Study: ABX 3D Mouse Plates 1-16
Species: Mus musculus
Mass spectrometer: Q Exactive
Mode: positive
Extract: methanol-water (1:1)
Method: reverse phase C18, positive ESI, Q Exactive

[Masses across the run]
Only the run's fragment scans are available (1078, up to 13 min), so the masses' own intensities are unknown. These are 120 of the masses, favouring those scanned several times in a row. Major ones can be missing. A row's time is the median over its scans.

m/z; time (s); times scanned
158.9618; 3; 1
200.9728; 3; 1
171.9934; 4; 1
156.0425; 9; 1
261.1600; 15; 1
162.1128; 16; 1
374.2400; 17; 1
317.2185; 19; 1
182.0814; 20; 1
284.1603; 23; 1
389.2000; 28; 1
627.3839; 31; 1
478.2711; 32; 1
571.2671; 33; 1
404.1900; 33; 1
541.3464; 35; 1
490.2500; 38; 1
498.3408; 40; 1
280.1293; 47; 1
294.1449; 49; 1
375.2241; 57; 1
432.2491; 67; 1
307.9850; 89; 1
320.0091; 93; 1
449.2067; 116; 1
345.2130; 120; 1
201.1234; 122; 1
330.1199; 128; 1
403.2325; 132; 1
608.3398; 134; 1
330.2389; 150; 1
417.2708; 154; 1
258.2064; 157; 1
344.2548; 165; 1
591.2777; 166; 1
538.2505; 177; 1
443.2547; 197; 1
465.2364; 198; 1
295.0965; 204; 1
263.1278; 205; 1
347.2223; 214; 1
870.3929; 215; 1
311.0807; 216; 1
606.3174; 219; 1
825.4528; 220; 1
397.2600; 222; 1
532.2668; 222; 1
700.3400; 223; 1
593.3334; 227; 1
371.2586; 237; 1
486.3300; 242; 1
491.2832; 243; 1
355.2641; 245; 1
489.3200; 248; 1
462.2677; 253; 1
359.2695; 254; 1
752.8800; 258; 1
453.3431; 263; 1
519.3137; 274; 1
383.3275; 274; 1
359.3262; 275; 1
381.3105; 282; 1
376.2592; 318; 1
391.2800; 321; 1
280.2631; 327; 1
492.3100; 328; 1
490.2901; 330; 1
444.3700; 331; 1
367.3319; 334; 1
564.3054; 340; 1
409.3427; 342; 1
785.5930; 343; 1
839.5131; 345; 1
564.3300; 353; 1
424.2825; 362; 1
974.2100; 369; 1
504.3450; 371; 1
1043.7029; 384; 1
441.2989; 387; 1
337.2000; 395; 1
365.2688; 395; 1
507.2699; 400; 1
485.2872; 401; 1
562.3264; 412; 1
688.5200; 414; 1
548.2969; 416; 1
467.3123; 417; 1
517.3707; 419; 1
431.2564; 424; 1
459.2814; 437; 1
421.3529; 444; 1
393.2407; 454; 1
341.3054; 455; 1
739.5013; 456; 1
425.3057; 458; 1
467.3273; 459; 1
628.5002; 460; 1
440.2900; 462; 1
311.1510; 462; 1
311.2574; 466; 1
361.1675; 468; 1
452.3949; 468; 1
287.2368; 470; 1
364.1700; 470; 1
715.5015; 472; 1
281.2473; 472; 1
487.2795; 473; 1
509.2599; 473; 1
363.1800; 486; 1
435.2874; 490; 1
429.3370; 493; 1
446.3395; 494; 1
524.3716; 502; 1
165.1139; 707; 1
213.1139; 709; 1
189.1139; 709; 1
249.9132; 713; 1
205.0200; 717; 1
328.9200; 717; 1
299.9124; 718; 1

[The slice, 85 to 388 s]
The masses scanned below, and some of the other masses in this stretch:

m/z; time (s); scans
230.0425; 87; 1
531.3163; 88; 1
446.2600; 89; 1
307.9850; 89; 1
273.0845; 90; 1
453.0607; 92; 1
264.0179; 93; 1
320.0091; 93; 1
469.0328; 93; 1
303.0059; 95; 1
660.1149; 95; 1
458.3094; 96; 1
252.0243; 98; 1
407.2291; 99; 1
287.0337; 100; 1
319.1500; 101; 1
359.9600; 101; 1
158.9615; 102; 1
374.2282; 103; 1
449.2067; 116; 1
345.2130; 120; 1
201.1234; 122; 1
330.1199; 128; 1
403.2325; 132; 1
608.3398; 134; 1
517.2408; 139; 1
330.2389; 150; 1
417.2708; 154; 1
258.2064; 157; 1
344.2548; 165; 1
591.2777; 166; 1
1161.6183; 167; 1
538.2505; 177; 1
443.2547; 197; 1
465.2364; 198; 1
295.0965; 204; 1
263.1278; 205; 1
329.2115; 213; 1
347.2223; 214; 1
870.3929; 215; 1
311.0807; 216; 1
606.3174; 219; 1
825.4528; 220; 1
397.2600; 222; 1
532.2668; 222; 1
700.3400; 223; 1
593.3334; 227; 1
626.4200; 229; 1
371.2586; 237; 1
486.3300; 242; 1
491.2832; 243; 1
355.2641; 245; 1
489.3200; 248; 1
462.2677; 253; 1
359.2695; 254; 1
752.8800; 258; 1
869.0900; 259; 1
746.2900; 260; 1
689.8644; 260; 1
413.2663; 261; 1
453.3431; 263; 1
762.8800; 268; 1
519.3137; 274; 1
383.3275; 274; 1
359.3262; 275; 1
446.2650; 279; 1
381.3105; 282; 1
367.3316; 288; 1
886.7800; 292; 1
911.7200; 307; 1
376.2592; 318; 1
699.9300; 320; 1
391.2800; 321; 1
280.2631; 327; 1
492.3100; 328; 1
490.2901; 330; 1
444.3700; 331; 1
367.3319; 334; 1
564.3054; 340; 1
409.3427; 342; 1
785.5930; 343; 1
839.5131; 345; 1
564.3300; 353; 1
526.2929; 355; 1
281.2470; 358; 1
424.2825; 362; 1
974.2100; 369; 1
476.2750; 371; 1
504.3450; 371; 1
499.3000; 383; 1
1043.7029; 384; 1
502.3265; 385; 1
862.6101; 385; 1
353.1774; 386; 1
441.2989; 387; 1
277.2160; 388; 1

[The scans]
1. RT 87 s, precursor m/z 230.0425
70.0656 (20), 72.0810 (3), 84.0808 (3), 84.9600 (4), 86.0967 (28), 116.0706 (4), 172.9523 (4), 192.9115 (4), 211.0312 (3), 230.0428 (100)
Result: Ion formula probably C10H9NNaO4+. Another ion of the same compound would help confirm this.

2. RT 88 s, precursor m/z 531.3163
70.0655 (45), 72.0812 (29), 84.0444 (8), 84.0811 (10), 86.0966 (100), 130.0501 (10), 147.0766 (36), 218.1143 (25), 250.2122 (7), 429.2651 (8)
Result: Ion formula probably C23H43N6O8+. Another ion of the same compound would help confirm this.
Assigned peaks:
70.0655 C4H8N+
72.0812 C4H10N+
84.0444 C4H6NO+
84.0811 C5H10N+
86.0966 C5H12N+
130.0501 C5H8NO3+
147.0766 C5H11N2O3+
218.1143 C8H16N3O4+
250.2122 C11H28N3O3+

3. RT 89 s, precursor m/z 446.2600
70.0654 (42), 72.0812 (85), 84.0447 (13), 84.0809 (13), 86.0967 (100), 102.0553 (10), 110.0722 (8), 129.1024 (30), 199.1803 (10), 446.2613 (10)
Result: Ion C19H36N5O7+, likely [M+H]+ of C19H35N5O7; structure open. This scan alone may not settle the call.
Assigned peaks:
70.0654 C4H8N+
72.0812 C4H10N+
84.0447 C4H6NO+
84.0809 C5H10N+
86.0967 C5H12N+
102.0553 C4H8NO2+
110.0722 C5H8N3+
129.1024 C6H13N2O+
199.1803 C11H23N2O+
446.2613 C19H36N5O7+ precursor
Candidates for C19H35N5O7 [M+H]+, with the chance of each:
CC(C)CC(NC(=O)C(CO)NC(=O)C(CCC(N)=O)NC(=O)C(N)C(C)C)C(=O)O (in silico) 8%
CCC(C)C(NC(=O)C(CO)NC(=O)C(CCC(N)=O)NC(=O)C(N)C(C)C)C(=O)O (in silico) 4%
none of these 88%

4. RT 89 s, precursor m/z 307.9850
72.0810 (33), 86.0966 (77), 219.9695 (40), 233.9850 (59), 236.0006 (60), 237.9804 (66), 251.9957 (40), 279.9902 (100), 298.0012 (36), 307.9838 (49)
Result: Reads as iron adduct ion (FeC11H10NO6+).

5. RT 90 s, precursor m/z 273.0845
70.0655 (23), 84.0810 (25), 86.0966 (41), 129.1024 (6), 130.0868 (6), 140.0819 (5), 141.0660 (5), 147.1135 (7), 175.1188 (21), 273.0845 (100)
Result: Ion formula probably C12H14N2NaO4+. Another ion of the same compound would help confirm this.

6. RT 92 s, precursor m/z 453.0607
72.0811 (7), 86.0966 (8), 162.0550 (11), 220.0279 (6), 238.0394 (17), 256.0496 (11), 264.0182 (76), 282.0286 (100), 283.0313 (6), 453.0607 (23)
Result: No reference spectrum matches. Ranked ion formulas (unconfirmed): C18H17N2O10S+, score 0.20. Fragments with one fitting formula: 86.0966 C5H12N+, 72.0811 C4H10N+.

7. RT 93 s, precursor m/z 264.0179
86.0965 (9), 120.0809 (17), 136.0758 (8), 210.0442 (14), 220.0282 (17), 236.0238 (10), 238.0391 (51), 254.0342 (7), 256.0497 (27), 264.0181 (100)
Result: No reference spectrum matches. No confident formula. Neutral losses: CO to 236.0238, CO2 to 220.0282.

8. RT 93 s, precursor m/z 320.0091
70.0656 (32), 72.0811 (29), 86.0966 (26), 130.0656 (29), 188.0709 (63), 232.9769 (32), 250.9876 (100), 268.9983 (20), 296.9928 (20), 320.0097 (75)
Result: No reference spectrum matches. Ranked ion formulas (unconfirmed): C12H12Cl2NO5+, score 0.47. Fragments with one fitting formula: 86.0966 C5H12N+, 72.0811 C4H10N+, 70.0656 C4H8N+.

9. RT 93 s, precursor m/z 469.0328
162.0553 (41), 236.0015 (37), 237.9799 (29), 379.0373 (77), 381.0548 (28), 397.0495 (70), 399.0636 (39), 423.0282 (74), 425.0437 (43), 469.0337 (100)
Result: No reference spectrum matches. Ranked ion formulas (unconfirmed): C18H11F2N2O11+, score 0.36; C21H13N2O9S+, score 0.33; C15H12F3N2O12+, score 0.20. Neutral losses: CO2 to 425.0437, CH2O2 to 423.0282.

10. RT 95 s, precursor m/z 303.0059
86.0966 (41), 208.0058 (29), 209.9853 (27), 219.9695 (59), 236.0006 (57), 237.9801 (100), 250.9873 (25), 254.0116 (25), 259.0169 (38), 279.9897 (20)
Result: Reads as iron adduct ion (FeC12H11N2O4+).

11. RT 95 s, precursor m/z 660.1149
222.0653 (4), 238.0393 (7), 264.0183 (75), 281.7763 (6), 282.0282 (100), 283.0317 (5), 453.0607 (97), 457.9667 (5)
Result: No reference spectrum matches. Ranked ion formulas (unconfirmed): C20H32NNaO20P+, score 0.24.

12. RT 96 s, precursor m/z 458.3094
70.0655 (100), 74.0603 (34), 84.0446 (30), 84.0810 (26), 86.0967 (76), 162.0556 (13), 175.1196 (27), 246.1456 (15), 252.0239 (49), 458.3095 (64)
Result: Ion C20H40N7O5+, likely [M+H]+ of C20H39N7O5; structure open. This scan alone may not settle the call.
Assigned peaks:
70.0655 C4H8N+
74.0603 C3H8NO+
84.0446 C4H6NO+
84.0810 C5H10N+
86.0967 C5H12N+
162.0556 C9H8NO2+
175.1196 C6H15N4O2+
458.3095 C20H40N7O5+ precursor

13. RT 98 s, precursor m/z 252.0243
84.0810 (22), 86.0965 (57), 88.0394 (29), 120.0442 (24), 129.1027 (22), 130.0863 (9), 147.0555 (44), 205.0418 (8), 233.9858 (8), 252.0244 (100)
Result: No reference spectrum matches. No confident formula. Fragments with one fitting formula: 88.0394 C3H6NO2+.

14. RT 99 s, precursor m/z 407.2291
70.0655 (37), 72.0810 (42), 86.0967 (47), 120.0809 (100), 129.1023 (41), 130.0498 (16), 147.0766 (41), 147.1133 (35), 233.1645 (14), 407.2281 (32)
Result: Ion C20H31N4O5+, likely [M+H]+ of C20H30N4O5; structure open.
Assigned peaks:
70.0655 C4H8N+
72.0810 C4H10N+
86.0967 C5H12N+
120.0809 C8H10N+
129.1023 C6H13N2O+
130.0498 C5H8NO3+
147.0766 C5H11N2O3+
147.1133 C6H15N2O2+
233.1645 C14H21N2O+
407.2281 C20H31N4O5+ precursor
Candidates for C20H30N4O5 [M+H]+, with the chance of each:
CC(=O)NC(C)C(=O)NC(Cc1ccccc1)C(=O)NC(CCCCN)C(=O)O (in silico) 18%
NCCCCC(NC(=O)C(Cc1ccccc1)NC(=O)C1CC(O)CN1)C(=O)O (in silico) 3%
none of these 79%

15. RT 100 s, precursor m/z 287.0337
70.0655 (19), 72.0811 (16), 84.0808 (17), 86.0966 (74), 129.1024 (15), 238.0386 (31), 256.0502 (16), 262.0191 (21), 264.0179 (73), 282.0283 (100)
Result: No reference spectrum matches. No confident formula. Fragments with one fitting formula: 86.0966 C5H12N+, 84.0808 C5H10N+, 72.0811 C4H10N+, 70.0655 C4H8N+.

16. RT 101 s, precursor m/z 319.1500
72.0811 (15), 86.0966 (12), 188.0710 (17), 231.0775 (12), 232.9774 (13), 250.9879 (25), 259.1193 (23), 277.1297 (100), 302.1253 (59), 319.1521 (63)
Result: Ion formula probably C14H19N6O3+. This scan alone may not settle the call.
Assigned peaks:
72.0811 C4H10N+
86.0966 C5H12N+
188.0710 C11H10NO2+
231.0775 C12H11N2O3+
259.1193 C13H15N4O2+
277.1297 C13H17N4O3+
302.1253 C14H16N5O3+
319.1521 C14H19N6O3+ precursor

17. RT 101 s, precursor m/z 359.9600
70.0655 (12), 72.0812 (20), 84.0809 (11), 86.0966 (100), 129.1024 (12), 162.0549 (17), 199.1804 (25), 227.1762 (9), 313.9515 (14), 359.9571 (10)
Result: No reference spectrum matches. No confident formula. Fragments with one fitting formula: 129.1024 C6H13N2O+, 86.0966 C5H12N+, 84.0809 C5H10N+, 72.0812 C4H10N+, 70.0655 C4H8N+.

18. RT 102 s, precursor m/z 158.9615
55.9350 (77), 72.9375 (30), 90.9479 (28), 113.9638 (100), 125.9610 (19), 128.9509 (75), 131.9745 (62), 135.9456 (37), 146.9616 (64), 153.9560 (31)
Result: Likely salt cluster ion.

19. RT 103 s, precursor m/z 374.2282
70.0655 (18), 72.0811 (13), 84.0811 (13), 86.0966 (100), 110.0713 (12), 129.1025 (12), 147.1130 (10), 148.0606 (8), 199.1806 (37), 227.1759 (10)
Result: Tentatively Ile-Ile-Glu, CCC(C)C(N)C(=O)NC(C(=O)NC(CCC(=O)O)C(=O)O)C(C)CC or a related isomer (C17H31N3O6, [M+H]+).
Assigned peaks:
70.0655 C4H8N+
72.0811 C4H10N+
84.0811 C5H10N+
86.0966 C5H12N+
110.0713 C5H8N3+
129.1025 C6H13N2O+
147.1130 C6H15N2O2+
148.0606 C5H10NO4+
199.1806 C11H23N2O+
227.1759 C12H23N2O2+
Candidates for C17H31N3O6 [M+H]+, with the chance of each:
Ile-Ile-Glu, CCC(C)C(N)C(=O)NC(C(=O)NC(CCC(=O)O)C(=O)O)C(C)CC 16%
Leu-Leu-Glu, CC(C)CC(N)C(=O)NC(CC(C)C)C(=O)NC(CCC(=O)O)C(=O)O 10%
Ile-Leu-Glu, CCC(C)C(N)C(=O)NC(CC(C)C)C(=O)NC(CCC(=O)O)C(=O)O 7%
Leu-Ile-Glu, CCC(C)C(NC(=O)C(N)CC(C)C)C(=O)NC(CCC(=O)O)C(=O)O 5%
none of these 62%

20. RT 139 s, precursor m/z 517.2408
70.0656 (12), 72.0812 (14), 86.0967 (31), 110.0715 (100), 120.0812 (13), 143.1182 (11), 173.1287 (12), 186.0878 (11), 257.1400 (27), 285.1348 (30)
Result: Ion C24H33N6O7+, likely [M+H]+ of C24H32N6O7; structure open. Class: Polypeptides.
Assigned peaks:
70.0656 C4H8N+
72.0812 C4H10N+
86.0967 C5H12N+
110.0715 C5H8N3+
120.0812 C8H10N+
143.1182 C7H15N2O+
173.1287 C8H17N2O2+
186.0878 C7H12N3O3+
Candidates for C24H32N6O7 [M+H]+, with the chance of each:
CC(C)C(NC(=O)C(CC(=O)O)NC(=O)C(Cc1ccccc1)NC(=O)C(N)Cc1cnc[nH]1)C(=O)O (in silico) 21%
none of these 79%

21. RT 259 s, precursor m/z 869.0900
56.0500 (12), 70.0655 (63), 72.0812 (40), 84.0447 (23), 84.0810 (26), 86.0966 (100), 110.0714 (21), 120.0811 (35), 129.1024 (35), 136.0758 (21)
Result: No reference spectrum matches. No confident formula. Fragments with one fitting formula: 136.0758 C8H10NO+, 129.1024 C6H13N2O+, 120.0811 C8H10N+, 110.0714 C5H8N3+, 86.0966 C5H12N+, 84.0810 C5H10N+, 84.0447 C4H6NO+, 72.0812 C4H10N+, 70.0655 C4H8N+, 56.0500 C3H6N+.

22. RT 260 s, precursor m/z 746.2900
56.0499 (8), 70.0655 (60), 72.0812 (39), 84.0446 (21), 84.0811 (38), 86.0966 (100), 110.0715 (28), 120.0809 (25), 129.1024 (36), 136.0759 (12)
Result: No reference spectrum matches. No confident formula. Fragments with one fitting formula: 136.0759 C8H10NO+, 129.1024 C6H13N2O+, 120.0809 C8H10N+, 110.0715 C5H8N3+, 86.0966 C5H12N+, 84.0811 C5H10N+, 84.0446 C4H6NO+, 72.0812 C4H10N+, 70.0655 C4H8N+, 56.0499 C3H6N+.

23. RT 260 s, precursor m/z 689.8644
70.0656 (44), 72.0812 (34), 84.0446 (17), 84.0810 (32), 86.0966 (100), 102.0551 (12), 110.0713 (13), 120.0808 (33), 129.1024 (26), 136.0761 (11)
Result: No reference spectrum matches. No confident formula. Fragments with one fitting formula: 136.0761 C8H10NO+, 129.1024 C6H13N2O+, 120.0808 C8H10N+, 110.0713 C5H8N3+, 102.0551 C4H8NO2+, 86.0966 C5H12N+, 84.0810 C5H10N+, 84.0446 C4H6NO+, 72.0812 C4H10N+, 70.0656 C4H8N+.

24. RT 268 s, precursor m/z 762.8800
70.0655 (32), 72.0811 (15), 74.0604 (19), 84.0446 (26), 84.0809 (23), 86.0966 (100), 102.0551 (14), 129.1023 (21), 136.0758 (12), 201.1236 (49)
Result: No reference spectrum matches. No confident formula. Fragments with one fitting formula: 136.0758 C8H10NO+, 129.1023 C6H13N2O+, 102.0551 C4H8NO2+, 86.0966 C5H12N+, 84.0809 C5H10N+, 84.0446 C4H6NO+, 74.0604 C3H8NO+, 72.0811 C4H10N+, 70.0655 C4H8N+.

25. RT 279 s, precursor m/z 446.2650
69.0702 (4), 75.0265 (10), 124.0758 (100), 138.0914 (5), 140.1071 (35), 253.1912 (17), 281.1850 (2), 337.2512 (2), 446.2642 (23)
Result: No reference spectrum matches. Ranked ion formulas (unconfirmed): C24H36N3O5+, score 0.34. Fragments with one fitting formula: 140.1071 C8H14NO+, 124.0758 C7H10NO+.

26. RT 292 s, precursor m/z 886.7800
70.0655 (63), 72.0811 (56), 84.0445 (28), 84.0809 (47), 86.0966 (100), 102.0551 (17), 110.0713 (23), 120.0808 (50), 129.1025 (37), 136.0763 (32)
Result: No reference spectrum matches. No confident formula. Fragments with one fitting formula: 136.0763 C8H10NO+, 129.1025 C6H13N2O+, 120.0808 C8H10N+, 110.0713 C5H8N3+, 102.0551 C4H8NO2+, 86.0966 C5H12N+, 84.0809 C5H10N+, 84.0445 C4H6NO+, 72.0811 C4H10N+, 70.0655 C4H8N+.

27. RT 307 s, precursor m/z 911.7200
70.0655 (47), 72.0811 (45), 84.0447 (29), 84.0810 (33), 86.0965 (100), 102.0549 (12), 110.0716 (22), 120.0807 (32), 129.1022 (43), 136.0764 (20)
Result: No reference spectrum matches. No confident formula. Fragments with one fitting formula: 136.0764 C8H10NO+, 120.0807 C8H10N+, 102.0549 C4H8NO2+, 86.0965 C5H12N+, 84.0810 C5H10N+, 84.0447 C4H6NO+, 72.0811 C4H10N+, 70.0655 C4H8N+.

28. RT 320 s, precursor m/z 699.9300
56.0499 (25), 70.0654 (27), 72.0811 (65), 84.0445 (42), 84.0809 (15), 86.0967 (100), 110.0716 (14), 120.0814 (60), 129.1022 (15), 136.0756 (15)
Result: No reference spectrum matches. No confident formula. Fragments with one fitting formula: 120.0814 C8H10N+, 110.0716 C5H8N3+, 86.0967 C5H12N+, 84.0809 C5H10N+, 84.0445 C4H6NO+, 72.0811 C4H10N+, 70.0654 C4H8N+, 56.0499 C3H6N+.

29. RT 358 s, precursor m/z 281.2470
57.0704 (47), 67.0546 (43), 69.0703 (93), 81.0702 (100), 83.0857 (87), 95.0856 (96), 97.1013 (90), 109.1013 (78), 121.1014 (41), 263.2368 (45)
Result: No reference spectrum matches. No confident formula. Neutral losses: H2O to 263.2368. Fragments with one fitting formula: 121.1014 C9H13+, 109.1013 C8H13+, 97.1013 C7H13+, 95.0856 C7H11+, 83.0857 C6H11+, 81.0702 C6H9+, 69.0703 C5H9+, 67.0546 C5H7+, 57.0704 C4H9+.

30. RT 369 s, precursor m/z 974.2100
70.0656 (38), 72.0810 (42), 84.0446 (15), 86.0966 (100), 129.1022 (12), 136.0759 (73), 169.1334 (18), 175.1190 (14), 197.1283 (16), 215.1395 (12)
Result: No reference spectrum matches. No confident formula. Fragments with one fitting formula: 136.0759 C8H10NO+, 86.0966 C5H12N+, 84.0446 C4H6NO+, 72.0810 C4H10N+, 70.0656 C4H8N+.

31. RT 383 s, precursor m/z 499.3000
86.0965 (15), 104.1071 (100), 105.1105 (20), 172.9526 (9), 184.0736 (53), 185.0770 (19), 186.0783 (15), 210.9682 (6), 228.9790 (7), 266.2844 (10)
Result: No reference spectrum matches. No confident formula. Fragments with one fitting formula: 104.1071 C5H14NO+, 86.0965 C5H12N+.

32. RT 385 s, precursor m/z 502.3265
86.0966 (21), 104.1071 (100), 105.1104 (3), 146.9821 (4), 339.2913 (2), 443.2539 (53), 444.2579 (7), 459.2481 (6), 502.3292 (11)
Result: Ion C24H50NNaO6P+, likely [M+Na]+ of C24H50NO6P; structure open. Class: Glycerophospholipids.
Assigned peaks:
86.0966 C5H12N+
104.1071 C5H14NO+
443.2539 C21H41NaO6P+
502.3292 C24H50NNaO6P+ precursor

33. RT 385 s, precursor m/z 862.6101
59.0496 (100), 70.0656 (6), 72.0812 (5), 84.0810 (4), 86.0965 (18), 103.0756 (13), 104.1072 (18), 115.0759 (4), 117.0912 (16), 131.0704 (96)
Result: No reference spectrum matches. No confident formula. Fragments with one fitting formula: 131.0704 C6H11O3+, 117.0912 C6H13O2+, 104.1072 C5H14NO+, 103.0756 C5H11O2+, 86.0965 C5H12N+, 70.0656 C4H8N+, 59.0496 C3H7O+.

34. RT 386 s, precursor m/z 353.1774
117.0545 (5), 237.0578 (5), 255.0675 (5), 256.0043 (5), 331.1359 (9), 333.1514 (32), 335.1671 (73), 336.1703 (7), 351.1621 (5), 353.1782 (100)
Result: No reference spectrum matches. Ranked ion formulas (unconfirmed): C19H29O4S+, score 0.79. Top candidate: [M+H]+ of C19H28O4S. Assuming C19H29O4S+: assigned ions: 335.1671 C19H27O3S+, 237.0578 C12H13O3S+, 117.0545 C5H9O3+. Neutral losses: H2O to 335.1671.

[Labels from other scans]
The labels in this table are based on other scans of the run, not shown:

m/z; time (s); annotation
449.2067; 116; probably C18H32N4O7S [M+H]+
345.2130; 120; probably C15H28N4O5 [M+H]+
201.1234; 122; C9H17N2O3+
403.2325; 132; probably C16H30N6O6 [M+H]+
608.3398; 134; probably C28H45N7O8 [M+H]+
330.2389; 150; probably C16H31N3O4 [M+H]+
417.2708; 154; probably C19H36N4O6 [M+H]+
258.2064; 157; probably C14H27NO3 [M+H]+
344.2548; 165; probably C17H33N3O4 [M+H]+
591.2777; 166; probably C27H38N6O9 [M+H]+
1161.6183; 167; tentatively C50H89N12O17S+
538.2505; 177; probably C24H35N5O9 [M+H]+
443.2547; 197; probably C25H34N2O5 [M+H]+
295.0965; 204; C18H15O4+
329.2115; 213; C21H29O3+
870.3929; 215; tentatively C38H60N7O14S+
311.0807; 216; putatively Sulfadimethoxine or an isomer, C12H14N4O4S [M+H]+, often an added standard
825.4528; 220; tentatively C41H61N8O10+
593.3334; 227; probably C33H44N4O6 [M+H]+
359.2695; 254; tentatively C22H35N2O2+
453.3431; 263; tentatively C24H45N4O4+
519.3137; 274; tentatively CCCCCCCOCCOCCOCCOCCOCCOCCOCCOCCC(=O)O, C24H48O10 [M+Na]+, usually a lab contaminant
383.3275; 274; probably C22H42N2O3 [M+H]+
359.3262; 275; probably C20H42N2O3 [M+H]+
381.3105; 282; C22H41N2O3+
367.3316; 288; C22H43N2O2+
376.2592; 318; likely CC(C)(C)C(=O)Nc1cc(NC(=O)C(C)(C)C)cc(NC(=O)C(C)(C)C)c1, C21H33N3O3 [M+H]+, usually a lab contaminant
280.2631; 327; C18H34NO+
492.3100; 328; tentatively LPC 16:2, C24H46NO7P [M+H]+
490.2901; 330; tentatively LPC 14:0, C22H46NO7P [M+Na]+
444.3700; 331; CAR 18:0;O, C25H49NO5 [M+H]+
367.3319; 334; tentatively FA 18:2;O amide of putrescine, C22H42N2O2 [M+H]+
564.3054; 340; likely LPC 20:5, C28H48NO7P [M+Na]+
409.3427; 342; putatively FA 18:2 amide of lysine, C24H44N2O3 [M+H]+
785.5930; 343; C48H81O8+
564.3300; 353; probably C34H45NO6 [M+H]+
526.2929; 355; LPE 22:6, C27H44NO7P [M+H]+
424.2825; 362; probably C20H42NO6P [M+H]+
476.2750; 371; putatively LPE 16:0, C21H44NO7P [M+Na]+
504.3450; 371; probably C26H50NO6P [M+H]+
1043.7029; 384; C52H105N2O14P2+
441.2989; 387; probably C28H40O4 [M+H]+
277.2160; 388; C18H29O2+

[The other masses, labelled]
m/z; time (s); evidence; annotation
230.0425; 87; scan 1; tentatively C10H9NNaO4+
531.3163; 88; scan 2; tentatively C23H43N6O8+
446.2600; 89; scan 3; probably C19H35N5O7 [M+H]+
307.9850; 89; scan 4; probably an iron adduct ion
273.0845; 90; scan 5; tentatively C12H14N2NaO4+
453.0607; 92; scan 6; unassigned
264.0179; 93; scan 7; unassigned
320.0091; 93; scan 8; unassigned
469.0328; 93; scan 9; unassigned
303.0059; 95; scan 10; probably an iron adduct ion
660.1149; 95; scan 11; unassigned
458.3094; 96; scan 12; probably C20H39N7O5 [M+H]+
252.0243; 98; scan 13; unassigned
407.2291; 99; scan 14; probably C20H30N4O5 [M+H]+
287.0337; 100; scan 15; unassigned
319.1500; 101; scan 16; tentatively C14H19N6O3+
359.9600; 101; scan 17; unassigned
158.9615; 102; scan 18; probably a salt cluster ion
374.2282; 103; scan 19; tentatively Ile-Ile-Glu or an isomer, C17H31N3O6 [M+H]+
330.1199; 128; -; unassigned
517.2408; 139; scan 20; probably C24H32N6O7 [M+H]+
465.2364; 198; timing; probably [M+Na]+ of the molecule that gives 443.2547 (C25H34N2O5)
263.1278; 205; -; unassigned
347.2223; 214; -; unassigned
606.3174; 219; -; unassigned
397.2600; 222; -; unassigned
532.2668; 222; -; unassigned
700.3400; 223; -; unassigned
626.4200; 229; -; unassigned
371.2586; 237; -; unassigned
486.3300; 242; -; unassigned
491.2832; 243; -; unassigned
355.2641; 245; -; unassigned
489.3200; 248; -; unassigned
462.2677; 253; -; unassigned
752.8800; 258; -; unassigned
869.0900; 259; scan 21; unassigned
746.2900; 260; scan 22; unassigned
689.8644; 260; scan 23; unassigned
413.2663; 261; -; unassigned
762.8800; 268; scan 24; unassigned
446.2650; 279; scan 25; unassigned
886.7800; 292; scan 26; unassigned
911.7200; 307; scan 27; unassigned
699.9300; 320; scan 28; unassigned
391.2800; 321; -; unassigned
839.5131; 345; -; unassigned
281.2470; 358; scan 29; unassigned
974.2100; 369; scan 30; unassigned
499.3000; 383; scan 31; unassigned
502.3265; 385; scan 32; probably C24H50NO6P [M+Na]+
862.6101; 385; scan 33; unassigned
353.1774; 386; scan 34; unassigned

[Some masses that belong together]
- At 197 s, 2 masses probably come from one molecule, C25H34N2O5: 443.2547 [M+H]+ and 465.2364 [M+Na]+.